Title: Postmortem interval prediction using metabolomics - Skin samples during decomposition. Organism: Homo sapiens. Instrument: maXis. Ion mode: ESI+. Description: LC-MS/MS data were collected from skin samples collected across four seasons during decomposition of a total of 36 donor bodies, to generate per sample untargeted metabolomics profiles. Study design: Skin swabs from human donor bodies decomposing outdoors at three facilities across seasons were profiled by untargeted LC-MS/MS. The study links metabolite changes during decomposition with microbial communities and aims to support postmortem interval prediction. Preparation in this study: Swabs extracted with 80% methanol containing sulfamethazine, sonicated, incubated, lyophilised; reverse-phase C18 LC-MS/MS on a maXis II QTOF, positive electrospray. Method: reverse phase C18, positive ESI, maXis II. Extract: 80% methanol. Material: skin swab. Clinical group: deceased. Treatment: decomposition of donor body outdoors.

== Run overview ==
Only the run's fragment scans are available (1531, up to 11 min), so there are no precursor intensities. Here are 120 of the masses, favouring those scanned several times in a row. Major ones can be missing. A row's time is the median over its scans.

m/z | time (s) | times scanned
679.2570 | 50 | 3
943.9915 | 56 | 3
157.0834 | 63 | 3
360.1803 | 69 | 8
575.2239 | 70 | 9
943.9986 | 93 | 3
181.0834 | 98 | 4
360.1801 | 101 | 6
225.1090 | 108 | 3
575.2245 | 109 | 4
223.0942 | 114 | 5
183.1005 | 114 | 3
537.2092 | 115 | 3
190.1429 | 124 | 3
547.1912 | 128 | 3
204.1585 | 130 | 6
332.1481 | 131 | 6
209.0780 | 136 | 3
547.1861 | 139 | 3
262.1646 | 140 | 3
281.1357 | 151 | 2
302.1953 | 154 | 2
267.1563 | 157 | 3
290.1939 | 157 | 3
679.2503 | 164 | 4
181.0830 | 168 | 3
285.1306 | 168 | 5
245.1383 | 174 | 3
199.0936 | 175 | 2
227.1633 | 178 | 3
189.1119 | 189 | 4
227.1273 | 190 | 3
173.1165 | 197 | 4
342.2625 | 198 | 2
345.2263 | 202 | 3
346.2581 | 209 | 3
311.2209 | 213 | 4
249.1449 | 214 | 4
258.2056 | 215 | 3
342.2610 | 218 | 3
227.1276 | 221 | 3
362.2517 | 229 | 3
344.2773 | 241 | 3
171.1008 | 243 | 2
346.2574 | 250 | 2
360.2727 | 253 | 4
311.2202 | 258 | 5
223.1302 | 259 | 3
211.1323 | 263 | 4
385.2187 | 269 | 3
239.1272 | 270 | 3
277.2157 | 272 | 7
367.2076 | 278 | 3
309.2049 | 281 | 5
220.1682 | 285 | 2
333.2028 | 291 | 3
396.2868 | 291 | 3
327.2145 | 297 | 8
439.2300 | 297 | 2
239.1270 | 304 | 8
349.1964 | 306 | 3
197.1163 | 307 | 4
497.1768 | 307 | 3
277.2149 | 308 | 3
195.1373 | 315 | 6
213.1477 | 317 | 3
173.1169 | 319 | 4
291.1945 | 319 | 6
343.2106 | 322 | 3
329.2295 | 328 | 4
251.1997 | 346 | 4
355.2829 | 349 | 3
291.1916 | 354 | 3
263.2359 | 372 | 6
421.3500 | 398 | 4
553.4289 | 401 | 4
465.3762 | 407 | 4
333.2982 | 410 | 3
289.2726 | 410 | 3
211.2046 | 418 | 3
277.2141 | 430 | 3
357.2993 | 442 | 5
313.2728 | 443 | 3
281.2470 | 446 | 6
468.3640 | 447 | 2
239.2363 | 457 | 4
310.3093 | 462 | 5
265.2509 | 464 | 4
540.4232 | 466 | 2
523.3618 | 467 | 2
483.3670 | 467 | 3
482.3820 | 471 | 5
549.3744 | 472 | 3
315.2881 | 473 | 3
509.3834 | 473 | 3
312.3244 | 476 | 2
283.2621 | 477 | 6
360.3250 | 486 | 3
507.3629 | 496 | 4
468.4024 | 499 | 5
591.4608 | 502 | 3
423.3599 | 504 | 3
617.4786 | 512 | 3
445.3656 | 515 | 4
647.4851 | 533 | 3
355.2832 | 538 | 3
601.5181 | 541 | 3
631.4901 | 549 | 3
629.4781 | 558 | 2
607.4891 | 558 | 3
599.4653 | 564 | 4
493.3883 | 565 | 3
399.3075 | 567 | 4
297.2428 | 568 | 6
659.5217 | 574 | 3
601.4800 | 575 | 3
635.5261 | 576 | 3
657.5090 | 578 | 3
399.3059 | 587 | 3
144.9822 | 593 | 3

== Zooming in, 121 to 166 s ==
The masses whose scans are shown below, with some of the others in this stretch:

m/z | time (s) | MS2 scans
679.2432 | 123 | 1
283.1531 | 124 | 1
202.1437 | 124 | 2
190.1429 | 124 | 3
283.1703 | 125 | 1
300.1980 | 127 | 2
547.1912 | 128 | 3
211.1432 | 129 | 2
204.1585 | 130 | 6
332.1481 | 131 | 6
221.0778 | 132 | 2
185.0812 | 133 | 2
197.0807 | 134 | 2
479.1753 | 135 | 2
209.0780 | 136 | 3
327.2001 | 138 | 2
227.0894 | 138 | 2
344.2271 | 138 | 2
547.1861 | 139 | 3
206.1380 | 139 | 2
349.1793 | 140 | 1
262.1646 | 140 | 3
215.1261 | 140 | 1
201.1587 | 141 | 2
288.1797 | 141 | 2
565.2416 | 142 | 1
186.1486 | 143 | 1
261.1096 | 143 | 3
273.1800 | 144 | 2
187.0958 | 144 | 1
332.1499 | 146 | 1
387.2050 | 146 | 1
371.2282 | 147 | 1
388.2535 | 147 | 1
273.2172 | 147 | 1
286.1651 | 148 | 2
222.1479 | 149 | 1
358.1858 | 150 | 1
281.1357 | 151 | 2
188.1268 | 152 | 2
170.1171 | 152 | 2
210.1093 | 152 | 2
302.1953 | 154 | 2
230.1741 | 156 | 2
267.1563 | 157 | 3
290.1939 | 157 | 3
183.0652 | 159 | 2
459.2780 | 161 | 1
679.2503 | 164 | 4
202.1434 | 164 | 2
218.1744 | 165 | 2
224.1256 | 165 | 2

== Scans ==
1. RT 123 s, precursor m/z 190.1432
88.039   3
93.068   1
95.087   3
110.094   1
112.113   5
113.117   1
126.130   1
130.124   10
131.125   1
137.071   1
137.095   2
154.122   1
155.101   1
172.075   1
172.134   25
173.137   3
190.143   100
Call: The ion is C9H20NO3+.
Peak formulas, by exact mass:
- 88.039 C3H6NO2+
- 95.087 C7H11+
- 112.113 C7H14N+ (loss of C2H6O3)
- 130.124 C7H16NO+ (loss of C2H4O2)
- 137.095 C9H13O+ (loss of 2 H2O + NH3)
- 172.134 C9H18NO2+ (loss of H2O)
- 190.143 precursor

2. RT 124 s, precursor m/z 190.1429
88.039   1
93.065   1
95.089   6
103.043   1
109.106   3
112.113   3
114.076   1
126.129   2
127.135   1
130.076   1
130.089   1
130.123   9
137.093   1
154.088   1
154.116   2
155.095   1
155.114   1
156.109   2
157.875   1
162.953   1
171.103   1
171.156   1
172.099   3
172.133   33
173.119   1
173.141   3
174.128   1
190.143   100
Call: C9H20NO3+; most likely C9H19NO3 as [M+H]+. No structure assigned. Likely class: Carboxylic acids and derivatives.
Peak formulas, by exact mass:
- 112.113 C7H14N+ (loss of C2H6O3)
- 126.129 C8H16N+ (loss of CH2O2 + H2O)
- 130.123 C7H16NO+ (loss of C2H4O2)
- 172.133 C9H18NO2+ (loss of H2O)
- 190.143 precursor
Ranked candidates for C9H19NO3 [M+H]+:
- CCCCCC(O)C(N)CC(=O)O (in silico) 0.07
- CCCCC(O)CC(N)CC(=O)O (in silico) 0.03
- other 0.90

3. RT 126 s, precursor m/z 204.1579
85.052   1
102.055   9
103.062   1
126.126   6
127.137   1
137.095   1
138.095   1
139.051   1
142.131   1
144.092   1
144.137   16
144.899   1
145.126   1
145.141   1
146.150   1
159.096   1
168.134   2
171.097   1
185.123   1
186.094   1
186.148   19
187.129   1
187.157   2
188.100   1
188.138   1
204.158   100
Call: The ion is C10H22NO3+. Likely class: Carboxylic acids and derivatives.
Peak formulas, by exact mass:
- 102.055 C4H8NO2+
- 126.126 C8H16N+ (loss of C2H6O3)
- 137.095 C9H13O+
- 144.137 C8H18NO+ (loss of C2H4O2)
- 186.148 C10H20NO2+ (loss of H2O)
- 204.158 precursor

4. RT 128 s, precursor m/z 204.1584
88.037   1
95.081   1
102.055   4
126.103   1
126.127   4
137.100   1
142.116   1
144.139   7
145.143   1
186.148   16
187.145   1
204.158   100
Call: The ion is C10H22NO3+. Likely class: Carboxylic acids and derivatives.
Peak formulas, by exact mass:
- 102.055 C4H8NO2+
- 126.127 C8H16N+ (loss of C2H6O3)
- 144.139 C8H18NO+ (loss of C2H4O2)
- 186.148 C10H20NO2+ (loss of H2O)
- 204.158 precursor

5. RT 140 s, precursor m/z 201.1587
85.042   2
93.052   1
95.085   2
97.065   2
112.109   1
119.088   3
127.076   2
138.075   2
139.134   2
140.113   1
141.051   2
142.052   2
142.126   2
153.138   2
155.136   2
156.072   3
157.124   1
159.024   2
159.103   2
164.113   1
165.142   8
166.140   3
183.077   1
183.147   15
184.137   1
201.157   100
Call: Tentative composition C10H21N2O2+. This spectrum alone may not be enough to confirm it.

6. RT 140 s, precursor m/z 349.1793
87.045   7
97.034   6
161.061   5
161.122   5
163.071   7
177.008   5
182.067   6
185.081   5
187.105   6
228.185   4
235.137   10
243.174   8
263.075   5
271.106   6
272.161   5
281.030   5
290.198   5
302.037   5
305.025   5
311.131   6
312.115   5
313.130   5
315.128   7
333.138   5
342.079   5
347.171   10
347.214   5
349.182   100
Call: Tentative composition C14H30NaO8+. This ion alone may not settle the call.

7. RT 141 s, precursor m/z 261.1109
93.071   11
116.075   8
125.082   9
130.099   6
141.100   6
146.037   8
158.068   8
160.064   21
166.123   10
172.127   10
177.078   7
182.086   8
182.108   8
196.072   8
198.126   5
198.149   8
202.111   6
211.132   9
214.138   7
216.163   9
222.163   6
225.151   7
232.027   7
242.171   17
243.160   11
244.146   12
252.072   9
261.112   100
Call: Tentative composition C13H18NaO4+. This ion alone may not settle the call.

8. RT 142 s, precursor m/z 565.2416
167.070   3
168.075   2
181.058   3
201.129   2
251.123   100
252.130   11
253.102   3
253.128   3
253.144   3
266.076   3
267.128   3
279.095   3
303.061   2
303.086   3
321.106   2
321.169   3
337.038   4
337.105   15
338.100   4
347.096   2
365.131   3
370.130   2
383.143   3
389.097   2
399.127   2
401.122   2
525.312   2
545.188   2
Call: Tentative composition C30H38NaO9+.
Peak formulas, by exact mass:
- 251.123 C12H20NaO4+

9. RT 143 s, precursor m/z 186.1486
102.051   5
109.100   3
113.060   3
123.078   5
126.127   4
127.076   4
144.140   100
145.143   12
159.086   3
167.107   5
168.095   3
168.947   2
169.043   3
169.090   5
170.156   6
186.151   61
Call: C10H20NO2+; most likely C10H19NO2 as [M+H]+. No structure assigned. A better scan would help confirm this.
Peak formulas, by exact mass:
- 126.127 C8H16N+ (loss of C2H4O2)
- 144.140 C8H18NO+ (loss of C2H2O)
- 186.151 precursor

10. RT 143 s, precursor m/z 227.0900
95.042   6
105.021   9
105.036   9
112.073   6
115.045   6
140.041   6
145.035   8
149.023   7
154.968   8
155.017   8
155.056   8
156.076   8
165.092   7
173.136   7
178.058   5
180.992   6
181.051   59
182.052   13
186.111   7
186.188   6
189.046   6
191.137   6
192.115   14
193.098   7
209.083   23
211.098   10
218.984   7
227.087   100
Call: Candidate ion formulas, none certain: C11H15O5+, score 0.77. If right, neutral C11H14O5, [M+H]+. Assuming C11H15O5+: fragments: 209.083 C11H13O4+, 181.051 C9H9O4+, 165.092 C10H13O2+, 149.023 C8H5O3+.

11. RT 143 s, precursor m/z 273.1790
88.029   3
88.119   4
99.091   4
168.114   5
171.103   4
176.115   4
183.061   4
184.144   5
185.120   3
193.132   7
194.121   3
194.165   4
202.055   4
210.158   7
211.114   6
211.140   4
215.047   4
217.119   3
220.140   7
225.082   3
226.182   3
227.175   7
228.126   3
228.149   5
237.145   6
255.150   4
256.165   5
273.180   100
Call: Losses from the precursor: CH2O2 to 227.175, C4H8 to 217.119. Small ions: 99.091 C5H11N2+.

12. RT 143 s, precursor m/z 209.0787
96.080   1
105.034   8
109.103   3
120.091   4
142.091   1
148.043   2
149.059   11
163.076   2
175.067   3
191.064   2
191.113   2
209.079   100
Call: Tentative composition C11H13O4+. A better scan would help confirm this.
Peak formulas, by exact mass:
- 105.034 C7H5O+
- 109.103 C8H13+ (loss of C3O4)
- 149.059 C9H9O2+ (loss of C2H4O2)
- 163.076 C10H11O2+ (loss of CH2O2)
- 209.079 precursor
Ranked candidates for C11H12O4 [M+H]+:
- 3,3-dimethoxy-1-phenylpropane-1,2-dione, COC(OC)C(=O)C(=O)c1ccccc1 0.20
- other 0.80

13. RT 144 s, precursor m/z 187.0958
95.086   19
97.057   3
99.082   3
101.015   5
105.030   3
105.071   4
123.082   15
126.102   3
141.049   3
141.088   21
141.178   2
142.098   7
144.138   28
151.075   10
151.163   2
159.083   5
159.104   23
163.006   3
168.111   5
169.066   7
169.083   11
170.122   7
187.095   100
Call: The ion is C9H15O4+. A better scan would help confirm this.

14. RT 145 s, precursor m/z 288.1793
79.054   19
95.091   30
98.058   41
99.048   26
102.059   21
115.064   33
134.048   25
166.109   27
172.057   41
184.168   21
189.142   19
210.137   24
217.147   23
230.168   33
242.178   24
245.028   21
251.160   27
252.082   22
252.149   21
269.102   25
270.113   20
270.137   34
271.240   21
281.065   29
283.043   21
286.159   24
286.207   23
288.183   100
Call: Tentative composition C14H26NO5+. A better scan would help confirm this.

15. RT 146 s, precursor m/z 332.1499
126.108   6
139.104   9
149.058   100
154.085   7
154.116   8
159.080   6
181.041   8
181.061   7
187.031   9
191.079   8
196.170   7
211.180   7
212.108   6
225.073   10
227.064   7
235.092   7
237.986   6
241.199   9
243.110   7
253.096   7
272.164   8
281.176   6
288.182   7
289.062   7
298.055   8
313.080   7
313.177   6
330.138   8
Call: Tentative composition C18H22NO5+.
Peak formulas, by exact mass:
- 149.058 C9H9O2+
- 154.085 C8H12NO2+
- 159.080 C11H11O+
- 212.108 C14H14NO+

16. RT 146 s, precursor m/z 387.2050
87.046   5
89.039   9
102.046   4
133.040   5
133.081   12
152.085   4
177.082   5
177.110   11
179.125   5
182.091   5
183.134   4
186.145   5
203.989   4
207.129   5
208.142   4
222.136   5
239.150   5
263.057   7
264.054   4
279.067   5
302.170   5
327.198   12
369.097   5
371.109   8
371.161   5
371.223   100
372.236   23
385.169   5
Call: Tentative composition C19H31O8+. A better scan would help confirm this. Some main peaks are unassigned, so the spectrum may be mixed.

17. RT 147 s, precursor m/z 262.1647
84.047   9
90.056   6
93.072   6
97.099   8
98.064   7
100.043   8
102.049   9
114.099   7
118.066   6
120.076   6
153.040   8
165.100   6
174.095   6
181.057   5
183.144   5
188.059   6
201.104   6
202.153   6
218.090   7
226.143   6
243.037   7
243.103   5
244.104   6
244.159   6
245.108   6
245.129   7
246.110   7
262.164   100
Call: Tentative composition C12H24NO5+. A better scan would help confirm this.

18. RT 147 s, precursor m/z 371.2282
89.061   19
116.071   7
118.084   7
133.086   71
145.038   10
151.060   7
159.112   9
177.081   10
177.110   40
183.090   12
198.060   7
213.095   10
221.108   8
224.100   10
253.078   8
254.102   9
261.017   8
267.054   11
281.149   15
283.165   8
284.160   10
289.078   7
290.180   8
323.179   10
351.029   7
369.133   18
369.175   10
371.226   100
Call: The ion is C16H35O9+. A better scan would help confirm this.

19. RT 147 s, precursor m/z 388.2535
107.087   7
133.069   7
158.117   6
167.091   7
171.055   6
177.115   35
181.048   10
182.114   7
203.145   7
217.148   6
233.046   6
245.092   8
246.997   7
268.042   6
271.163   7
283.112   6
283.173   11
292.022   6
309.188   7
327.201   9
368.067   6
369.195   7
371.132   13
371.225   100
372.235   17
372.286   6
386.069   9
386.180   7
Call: The ion is C16H38NO9+. Likely class: Organooxygen compounds. A better scan would help confirm this.
Peak formulas, by exact mass:
- 107.087 C8H11+
- 158.117 C8H16NO2+
- 167.091 C6H15O5+
- 181.048 C9H9O4+
- 283.173 C12H27O7+
- 309.188 C14H29O7+
- 327.201 C14H31O8+ (loss of C2H7NO)
- 371.225 C16H35O9+ (loss of NH3)

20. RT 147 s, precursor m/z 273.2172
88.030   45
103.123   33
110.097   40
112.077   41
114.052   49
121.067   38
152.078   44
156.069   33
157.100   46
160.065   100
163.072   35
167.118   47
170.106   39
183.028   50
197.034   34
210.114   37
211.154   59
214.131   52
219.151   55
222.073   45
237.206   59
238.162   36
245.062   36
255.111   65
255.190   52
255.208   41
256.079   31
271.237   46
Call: Losses from the precursor: H2O to 255.208. Small ions: 110.097 C7H12N+, 103.123 C5H15N2+.

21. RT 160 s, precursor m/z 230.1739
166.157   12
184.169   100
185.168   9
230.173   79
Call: C12H24NO3+; most likely C12H23NO3 as [M+H]+. No structure assigned. Likely class: Carboxylic acids and derivatives.
Peak formulas, by exact mass:
- 166.157 C11H20N+ (loss of CH2O2 + H2O)
- 184.169 C11H22NO+ (loss of CH2O2)
- 230.173 precursor

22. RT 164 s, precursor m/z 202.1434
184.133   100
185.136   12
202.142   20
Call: C10H20NO3+; most likely C10H19NO3 as [M+H]+. No structure assigned.
Peak formulas, by exact mass:
- 184.133 C10H18NO2+ (loss of H2O)
- 202.142 precursor
Ranked candidates for C10H19NO3 [M+H]+:
- 9-(methylamino)-9-oxononanoic acid, CNC(=O)CCCCCCCC(=O)O 0.31
- other 0.69

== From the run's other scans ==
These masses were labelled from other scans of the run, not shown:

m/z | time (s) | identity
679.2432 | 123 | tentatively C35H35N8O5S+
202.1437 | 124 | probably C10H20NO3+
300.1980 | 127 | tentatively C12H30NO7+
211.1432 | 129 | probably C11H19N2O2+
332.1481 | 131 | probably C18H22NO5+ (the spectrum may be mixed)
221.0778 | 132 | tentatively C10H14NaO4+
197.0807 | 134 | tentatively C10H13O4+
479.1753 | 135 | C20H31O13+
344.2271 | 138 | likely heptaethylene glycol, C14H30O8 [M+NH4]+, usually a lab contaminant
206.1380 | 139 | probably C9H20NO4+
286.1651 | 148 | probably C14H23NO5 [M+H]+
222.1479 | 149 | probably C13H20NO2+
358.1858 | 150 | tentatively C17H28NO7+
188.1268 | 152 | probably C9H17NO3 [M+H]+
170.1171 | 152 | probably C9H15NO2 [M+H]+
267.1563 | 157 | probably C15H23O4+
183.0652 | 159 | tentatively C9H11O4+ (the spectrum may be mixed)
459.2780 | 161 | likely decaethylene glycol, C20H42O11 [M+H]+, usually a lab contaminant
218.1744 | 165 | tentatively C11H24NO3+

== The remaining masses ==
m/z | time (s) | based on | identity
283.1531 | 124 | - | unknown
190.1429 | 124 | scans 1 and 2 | probably C9H19NO3 [M+H]+
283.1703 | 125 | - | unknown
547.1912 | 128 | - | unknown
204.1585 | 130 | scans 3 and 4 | C10H22NO3+
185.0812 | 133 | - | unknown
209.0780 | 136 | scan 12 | tentatively C11H13O4+
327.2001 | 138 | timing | probably [M+H]+ of the molecule that gives 344.2271 (likely heptaethylene glycol), usually a lab contaminant
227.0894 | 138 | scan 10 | unknown
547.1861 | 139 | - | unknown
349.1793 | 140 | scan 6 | tentatively C14H30NaO8+
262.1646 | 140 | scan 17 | tentatively C12H24NO5+
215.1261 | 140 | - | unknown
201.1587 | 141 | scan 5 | tentatively C10H21N2O2+
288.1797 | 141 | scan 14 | tentatively C14H26NO5+
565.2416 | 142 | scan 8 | tentatively C30H38NaO9+
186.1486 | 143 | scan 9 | probably C10H19NO2 [M+H]+
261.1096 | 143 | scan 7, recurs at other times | tentatively C13H18NaO4+ (perhaps background, or a peak's tail)
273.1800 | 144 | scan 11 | unknown
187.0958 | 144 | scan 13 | probably C9H15O4+
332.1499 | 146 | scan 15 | tentatively C18H22NO5+
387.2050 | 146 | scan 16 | tentatively C19H31O8+ (the spectrum may be mixed)
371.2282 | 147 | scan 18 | probably C16H35O9+
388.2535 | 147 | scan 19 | probably C16H38NO9+
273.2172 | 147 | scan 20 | unknown
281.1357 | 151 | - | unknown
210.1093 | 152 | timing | probably [M+Na]+ of the molecule that gives 188.1268 (C9H17NO3)
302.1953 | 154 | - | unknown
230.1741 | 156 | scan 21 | probably C12H23NO3 [M+H]+
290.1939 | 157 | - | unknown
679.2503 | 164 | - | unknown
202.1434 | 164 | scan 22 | probably C10H19NO3 [M+H]+
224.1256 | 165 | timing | probably [M+Na]+ of the molecule that gives 202.1434 (C10H19NO3)

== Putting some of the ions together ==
- At 138 s, 2 masses probably come from one molecule, likely heptaethylene glycol (C14H30O8), usually a lab contaminant: 344.2271 [M+NH4]+ and 327.2001 [M+H]+.
- At 152 s, 2 masses probably come from one molecule, C9H17NO3: 188.1268 [M+H]+ and 210.1093 [M+Na]+.
- At 164 s, 2 masses probably come from one molecule, C10H19NO3: 202.1434 [M+H]+ and 224.1256 [M+Na]+.